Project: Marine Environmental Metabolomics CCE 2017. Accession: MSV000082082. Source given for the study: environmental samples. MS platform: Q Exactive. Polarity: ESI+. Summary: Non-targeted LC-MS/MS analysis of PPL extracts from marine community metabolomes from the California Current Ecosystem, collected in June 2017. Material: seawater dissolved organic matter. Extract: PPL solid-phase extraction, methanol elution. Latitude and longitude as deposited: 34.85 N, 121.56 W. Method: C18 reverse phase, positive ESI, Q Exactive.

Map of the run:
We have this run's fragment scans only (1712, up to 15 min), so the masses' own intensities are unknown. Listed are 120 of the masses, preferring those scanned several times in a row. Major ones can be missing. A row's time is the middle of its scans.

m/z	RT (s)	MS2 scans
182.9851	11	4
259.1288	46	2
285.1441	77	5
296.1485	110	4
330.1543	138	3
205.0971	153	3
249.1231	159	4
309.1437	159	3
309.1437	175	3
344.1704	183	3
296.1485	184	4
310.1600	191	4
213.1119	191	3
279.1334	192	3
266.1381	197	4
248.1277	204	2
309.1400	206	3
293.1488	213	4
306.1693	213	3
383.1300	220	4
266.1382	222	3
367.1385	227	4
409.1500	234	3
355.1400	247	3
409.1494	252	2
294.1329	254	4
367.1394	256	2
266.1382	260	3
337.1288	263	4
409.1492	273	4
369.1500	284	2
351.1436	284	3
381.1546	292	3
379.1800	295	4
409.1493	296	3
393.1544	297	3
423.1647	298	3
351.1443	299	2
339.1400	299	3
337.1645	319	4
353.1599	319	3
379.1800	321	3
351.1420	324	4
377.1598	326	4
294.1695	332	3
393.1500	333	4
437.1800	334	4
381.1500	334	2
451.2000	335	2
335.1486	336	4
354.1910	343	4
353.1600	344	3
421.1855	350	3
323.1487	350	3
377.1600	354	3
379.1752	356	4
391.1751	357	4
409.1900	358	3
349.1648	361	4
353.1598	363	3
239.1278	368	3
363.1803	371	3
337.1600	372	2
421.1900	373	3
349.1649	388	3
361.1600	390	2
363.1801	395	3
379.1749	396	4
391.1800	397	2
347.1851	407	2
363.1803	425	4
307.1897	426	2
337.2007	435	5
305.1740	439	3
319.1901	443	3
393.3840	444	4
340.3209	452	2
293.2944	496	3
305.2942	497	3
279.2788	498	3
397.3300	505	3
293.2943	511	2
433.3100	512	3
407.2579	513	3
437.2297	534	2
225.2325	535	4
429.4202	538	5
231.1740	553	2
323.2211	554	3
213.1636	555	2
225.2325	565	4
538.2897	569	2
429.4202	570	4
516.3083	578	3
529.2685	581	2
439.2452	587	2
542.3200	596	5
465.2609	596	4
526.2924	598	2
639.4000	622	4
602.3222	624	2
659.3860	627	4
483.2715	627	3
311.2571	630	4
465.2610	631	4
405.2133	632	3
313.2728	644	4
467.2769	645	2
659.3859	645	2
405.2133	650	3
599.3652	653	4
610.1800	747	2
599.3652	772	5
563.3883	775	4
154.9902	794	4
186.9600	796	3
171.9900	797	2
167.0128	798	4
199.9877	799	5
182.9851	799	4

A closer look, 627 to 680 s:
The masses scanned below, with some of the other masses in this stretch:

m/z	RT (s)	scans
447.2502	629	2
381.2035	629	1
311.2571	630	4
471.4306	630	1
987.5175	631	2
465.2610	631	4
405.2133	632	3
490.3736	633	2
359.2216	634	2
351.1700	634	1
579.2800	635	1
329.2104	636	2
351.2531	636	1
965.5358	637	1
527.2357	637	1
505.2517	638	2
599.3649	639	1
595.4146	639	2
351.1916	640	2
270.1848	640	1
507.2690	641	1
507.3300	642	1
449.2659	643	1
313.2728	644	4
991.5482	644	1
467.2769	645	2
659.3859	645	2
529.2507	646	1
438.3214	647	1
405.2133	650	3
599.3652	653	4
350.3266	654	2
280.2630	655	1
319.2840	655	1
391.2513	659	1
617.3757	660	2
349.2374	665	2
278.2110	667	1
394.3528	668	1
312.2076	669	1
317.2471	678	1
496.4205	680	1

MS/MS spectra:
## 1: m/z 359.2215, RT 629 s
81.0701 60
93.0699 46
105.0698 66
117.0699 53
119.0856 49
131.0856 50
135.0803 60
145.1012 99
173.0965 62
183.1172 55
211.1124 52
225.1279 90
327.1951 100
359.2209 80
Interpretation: Composition C22H31O4+; not identified further. Confidence 1.00.
Fragment ions:
359.2209 C22H31O4+ (precursor)
327.1951 C21H27O3+ (loss of CH4O)
225.1279 C16H17O+
211.1124 C15H15O+
183.1172 C14H15+
173.0965 C12H13O+
135.0803 C9H11O+
131.0856 C10H11+
119.0856 C9H11+
117.0699 C9H9+
105.0698 C8H9+
93.0699 C7H9+
81.0701 C6H9+

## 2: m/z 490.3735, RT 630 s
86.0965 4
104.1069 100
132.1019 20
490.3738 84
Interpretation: [M+H]+ of C26H51NO7; probably LDGCC 16:0, CCCCCCCCCCCCCCCC(=O)OCC(O)COC(OCC[N+](C)(C)C)C(=O)[O-] or a near isomer. Confidence 0.84.
Fragment ions:
490.3738 C26H52NO7+ (precursor)
132.1019 C6H14NO2+
104.1069 C5H14NO+

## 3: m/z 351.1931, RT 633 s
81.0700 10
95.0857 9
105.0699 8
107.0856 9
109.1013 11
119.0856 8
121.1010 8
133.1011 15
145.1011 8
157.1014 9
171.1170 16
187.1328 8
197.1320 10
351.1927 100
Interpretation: Composition C21H28NaO3+; not identified further. Another ion of the same compound would help confirm this. Confidence 0.94.
Fragment ions:
351.1927 C21H28NaO3+ (precursor)
197.1320 C15H17+
187.1328 C10H19O3+
171.1170 C13H15+
157.1014 C12H13+
121.1010 C9H13+
119.0856 C9H11+
109.1013 C8H13+
107.0856 C8H11+
105.0699 C8H9+
95.0857 C7H11+
81.0700 C6H9+

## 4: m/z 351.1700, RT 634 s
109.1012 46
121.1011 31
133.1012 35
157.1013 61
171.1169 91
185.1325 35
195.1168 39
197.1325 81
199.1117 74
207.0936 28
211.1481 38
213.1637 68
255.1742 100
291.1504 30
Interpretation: Mass differences fit C2H4O2 to 291.1504. Low-mass fragments fit 171.1169 C13H15+, 157.1013 C12H13+, 121.1011 C9H13+, 109.1012 C8H13+.

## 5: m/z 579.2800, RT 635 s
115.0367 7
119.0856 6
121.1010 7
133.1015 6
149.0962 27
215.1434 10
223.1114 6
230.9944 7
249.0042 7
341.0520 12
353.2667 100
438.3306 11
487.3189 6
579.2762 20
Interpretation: Tentatively the lipid SQMG 16:0 (C25H48O11S, [M+Na]+). This scan alone may not settle the call. Confidence 0.67.
Fragment ions:
579.2762 C25H48NaO11S+ (precursor)
353.2667 C19H38NaO4+
341.0520 C9H18NaO10S+
249.0042 C6H10NaO7S+
230.9944 C6H8NaO6S+
223.1114 C16H15O+
215.1434 C15H19O+
149.0962 C10H13O+
121.1010 C9H13+
119.0856 C9H11+
115.0367 C3H8NaO3+

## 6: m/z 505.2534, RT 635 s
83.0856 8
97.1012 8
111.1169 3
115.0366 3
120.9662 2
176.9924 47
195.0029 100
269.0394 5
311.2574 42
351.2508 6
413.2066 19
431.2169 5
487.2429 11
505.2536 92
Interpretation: Composition C22H43NaO9P+; not identified further. Confidence 0.99. Likely class: Glycerophospholipids.
Fragment ions:
505.2536 C22H43NaO9P+ (precursor)
487.2429 C22H41NaO8P+ (loss of H2O)
431.2169 C19H37NaO7P+ (loss of C3H6O2)
413.2066 C19H35NaO6P+ (loss of C3H8O3)
351.2508 C19H36NaO4+
311.2574 C19H35O3+
195.0029 C3H9NaO6P+
176.9924 C3H7NaO5P+
97.1012 C7H13+
83.0856 C6H11+

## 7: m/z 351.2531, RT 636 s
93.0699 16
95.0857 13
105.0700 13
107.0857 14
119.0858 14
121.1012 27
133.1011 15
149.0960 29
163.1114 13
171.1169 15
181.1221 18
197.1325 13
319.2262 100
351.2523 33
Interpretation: Ion C21H35O4+, likely [M+H]+ of C21H34O4; structure open. Confidence 0.72.
Fragment ions:
351.2523 C21H35O4+ (precursor)
319.2262 C20H31O3+ (loss of CH4O)
181.1221 C11H17O2+
171.1169 C13H15+
163.1114 C11H15O+
149.0960 C10H13O+
121.1012 C9H13+
119.0858 C9H11+
107.0857 C8H11+
105.0700 C8H9+
95.0857 C7H11+
93.0699 C7H9+

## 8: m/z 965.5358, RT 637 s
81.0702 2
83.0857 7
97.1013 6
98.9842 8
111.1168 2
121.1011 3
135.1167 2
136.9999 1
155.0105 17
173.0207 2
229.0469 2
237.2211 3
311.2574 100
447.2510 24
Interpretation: Best ion formula, uncertain: C44H87O18P2+. Confidence 0.69.
Fragment ions:
447.2510 C22H40O7P+
311.2574 C19H35O3+
155.0105 C3H8O5P+
98.9842 H4O4P+
97.1013 C7H13+
83.0857 C6H11+

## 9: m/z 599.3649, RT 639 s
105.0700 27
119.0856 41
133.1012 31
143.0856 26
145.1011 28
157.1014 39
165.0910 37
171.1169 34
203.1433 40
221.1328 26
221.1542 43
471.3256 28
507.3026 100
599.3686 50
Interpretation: Ranked ion formulas (unconfirmed): C29H51N4O9+ 0.35; C39H52O3P+ 0.10. Low-mass fragments fit 171.1169 C13H15+, 157.1014 C12H13+, 143.0856 C11H11+, 119.0856 C9H11+, 105.0700 C8H9+.

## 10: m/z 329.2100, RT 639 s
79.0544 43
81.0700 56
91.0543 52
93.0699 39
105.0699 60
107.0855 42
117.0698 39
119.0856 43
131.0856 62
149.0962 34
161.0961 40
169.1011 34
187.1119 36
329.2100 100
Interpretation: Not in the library, but it fragments like 9-hydroxy-1,4a-dimethyl-7-propan-2-yl-2,3,4,9,10,10a-hexahydrophenanthrene-1-carboxylic acid (CC(C)c1ccc2c(c1)C(O)CC1C(C)(C(=O)O)CCCC21C) offset by +12.0000 = +C. Ion C21H29O3+, neutral C21H28O3. The link is tentative.
Fragment ions:
329.2100 C21H29O3+ (precursor)
187.1119 C13H15O+
169.1011 C13H13+
161.0961 C11H13O+
149.0962 C10H13O+
131.0856 C10H11+
119.0856 C9H11+
117.0698 C9H9+
107.0855 C8H11+
105.0699 C8H9+
93.0699 C7H9+
91.0543 C7H7+
81.0700 C6H9+
79.0544 C6H7+

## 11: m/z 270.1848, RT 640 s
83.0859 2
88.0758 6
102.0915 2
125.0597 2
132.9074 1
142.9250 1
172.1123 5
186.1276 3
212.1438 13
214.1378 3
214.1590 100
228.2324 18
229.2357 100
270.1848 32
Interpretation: Composition C18H24NO+; not identified further. This scan alone may not settle the call.

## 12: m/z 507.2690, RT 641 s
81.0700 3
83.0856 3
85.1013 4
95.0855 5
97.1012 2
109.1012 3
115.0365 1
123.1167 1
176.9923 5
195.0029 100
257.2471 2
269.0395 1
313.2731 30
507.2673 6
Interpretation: Probably LPG 16:0, C22H45O9P, as [M+Na]+. Confidence 0.89.
Fragment ions:
507.2673 C22H45NaO9P+ (precursor)
313.2731 C19H37O3+
195.0029 C3H9NaO6P+
176.9923 C3H7NaO5P+
95.0855 C7H11+
85.1013 C6H13+

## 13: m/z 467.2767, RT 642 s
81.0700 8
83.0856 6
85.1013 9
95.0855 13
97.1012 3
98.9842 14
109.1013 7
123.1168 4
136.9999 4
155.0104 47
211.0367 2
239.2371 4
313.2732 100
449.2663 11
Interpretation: Best ion formula, uncertain: C22H44O8P+. Confidence 0.68.
Fragment ions:
449.2663 C22H42O7P+ (loss of H2O)
313.2732 C19H37O3+
239.2371 C16H31O+
155.0104 C3H8O5P+
136.9999 C3H6O4P+
109.1013 C8H13+
98.9842 H4O4P+
95.0855 C7H11+
85.1013 C6H13+
83.0856 C6H11+
81.0700 C6H9+

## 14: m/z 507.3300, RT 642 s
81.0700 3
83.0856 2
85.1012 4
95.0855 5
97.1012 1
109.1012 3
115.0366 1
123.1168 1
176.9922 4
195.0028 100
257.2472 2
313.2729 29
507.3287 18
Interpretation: Best ion formula, uncertain: C27H48NaO7+. Another ion of the same compound would help confirm this. Some main peaks are unassigned, so the spectrum may be mixed.

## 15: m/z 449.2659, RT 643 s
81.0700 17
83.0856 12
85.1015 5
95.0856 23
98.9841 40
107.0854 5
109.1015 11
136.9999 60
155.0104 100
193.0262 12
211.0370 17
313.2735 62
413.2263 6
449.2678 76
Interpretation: Ranked ion formulas (unconfirmed): C22H42O7P+ 0.39. Low-mass fragments fit 109.1015 C8H13+, 107.0854 C8H11+, 95.0856 C7H11+, 83.0856 C6H11+, 81.0700 C6H9+.

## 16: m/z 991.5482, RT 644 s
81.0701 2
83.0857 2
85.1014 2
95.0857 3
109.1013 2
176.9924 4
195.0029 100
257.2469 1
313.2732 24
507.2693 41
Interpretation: Comes out with scan 12, and together they fit one molecule, C22H45O9P, as [M+Na]+ there and [2M+Na]+ here. So this ion is probably C44H90NaO18P2+.
Fragment ions:
313.2732 C19H37O3+
195.0029 C3H9NaO6P+
176.9924 C3H7NaO5P+

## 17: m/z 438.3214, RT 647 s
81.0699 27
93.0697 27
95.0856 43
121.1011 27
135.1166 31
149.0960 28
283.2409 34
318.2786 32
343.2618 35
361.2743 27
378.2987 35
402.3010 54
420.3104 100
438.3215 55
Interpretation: Composition C25H44NO5+; not identified further. Confidence 0.99.
Fragment ions:
438.3215 C25H44NO5+ (precursor)
420.3104 C25H42NO4+ (loss of H2O)
402.3010 C25H40NO3+ (loss of 2 H2O)
361.2743 C23H37O3+ (loss of C2H7NO2)
318.2786 C21H36NO+
149.0960 C10H13O+
135.1166 C10H15+
121.1011 C9H13+
95.0856 C7H11+
93.0697 C7H9+
81.0699 C6H9+

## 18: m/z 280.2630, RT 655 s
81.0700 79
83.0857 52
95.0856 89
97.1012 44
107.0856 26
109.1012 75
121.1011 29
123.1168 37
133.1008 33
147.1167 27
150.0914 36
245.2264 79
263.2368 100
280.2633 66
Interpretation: Composition C18H34NO+; not identified further. Confidence 1.00. Likely class: Fatty Acyls.
Fragment ions:
280.2633 C18H34NO+ (precursor)
263.2368 C18H31O+ (loss of NH3)
245.2264 C18H29+ (loss of H2O + NH3)
147.1167 C11H15+
123.1168 C9H15+
121.1011 C9H13+
109.1012 C8H13+
107.0856 C8H11+
97.1012 C7H13+
95.0856 C7H11+
83.0857 C6H11+
81.0700 C6H9+

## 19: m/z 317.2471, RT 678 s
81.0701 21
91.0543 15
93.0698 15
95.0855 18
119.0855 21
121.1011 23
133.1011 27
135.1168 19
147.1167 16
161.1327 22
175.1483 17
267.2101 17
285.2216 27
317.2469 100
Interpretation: Composition C21H33O2+; not identified further. Confidence 1.00.
Fragment ions:
317.2469 C21H33O2+ (precursor)
285.2216 C20H29O+ (loss of CH4O)
267.2101 C20H27+
175.1483 C13H19+
161.1327 C12H17+
147.1167 C11H15+
135.1168 C10H15+
121.1011 C9H13+
119.0855 C9H11+
95.0855 C7H11+
93.0698 C7H9+
91.0543 C7H7+
81.0701 C6H9+

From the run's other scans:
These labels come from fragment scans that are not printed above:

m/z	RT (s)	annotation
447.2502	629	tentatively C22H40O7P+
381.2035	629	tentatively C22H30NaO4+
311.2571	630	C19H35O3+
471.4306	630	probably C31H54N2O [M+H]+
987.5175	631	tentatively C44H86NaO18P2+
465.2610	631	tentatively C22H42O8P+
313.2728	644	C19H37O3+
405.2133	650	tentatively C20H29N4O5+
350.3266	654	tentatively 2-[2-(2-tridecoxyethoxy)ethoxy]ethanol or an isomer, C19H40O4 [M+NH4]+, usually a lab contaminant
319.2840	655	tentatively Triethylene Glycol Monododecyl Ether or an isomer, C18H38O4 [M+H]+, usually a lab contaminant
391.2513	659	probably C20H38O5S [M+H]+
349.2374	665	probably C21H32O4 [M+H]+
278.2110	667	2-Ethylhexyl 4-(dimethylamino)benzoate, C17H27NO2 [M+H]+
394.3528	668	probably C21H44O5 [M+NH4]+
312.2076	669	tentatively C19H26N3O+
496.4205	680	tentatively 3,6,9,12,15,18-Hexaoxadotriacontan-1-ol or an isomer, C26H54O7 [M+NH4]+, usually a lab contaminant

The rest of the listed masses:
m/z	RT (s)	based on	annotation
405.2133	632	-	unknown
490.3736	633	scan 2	likely LDGCC 16:0 or an isomer, C26H51NO7 [M+H]+
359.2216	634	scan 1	C22H31O4+
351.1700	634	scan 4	unknown
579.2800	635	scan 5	tentatively SQMG 16:0, C25H48O11S [M+Na]+
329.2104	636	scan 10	C21H29O3+
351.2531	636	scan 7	probably C21H34O4 [M+H]+
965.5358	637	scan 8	tentatively C44H87O18P2+
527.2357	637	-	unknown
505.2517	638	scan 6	C22H43NaO9P+
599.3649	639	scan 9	unknown
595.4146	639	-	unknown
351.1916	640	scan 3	probably C21H28NaO3+
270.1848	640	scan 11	probably C18H24NO+
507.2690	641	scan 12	likely LPG 16:0, C22H45O9P [M+Na]+
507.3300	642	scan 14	tentatively C27H48NaO7+ (the spectrum may be mixed)
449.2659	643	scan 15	unknown
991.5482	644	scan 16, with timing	probably [2M+Na]+ of the molecule that gives 507.2690 (likely LPG 16:0)
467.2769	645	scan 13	tentatively C22H44O8P+
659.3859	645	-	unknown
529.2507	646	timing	probably [M+2Na-H]+ of the molecule that gives 507.2690 (likely LPG 16:0)
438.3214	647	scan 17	C25H44NO5+
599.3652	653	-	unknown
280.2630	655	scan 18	C18H34NO+
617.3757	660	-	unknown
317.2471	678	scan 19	C21H33O2+

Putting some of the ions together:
- At 641 s, 3 masses probably come from one molecule, likely LPG 16:0 (C22H45O9P): 507.2690 [M+Na]+, 529.2507 [M+2Na-H]+ and 991.5482 [2M+Na]+.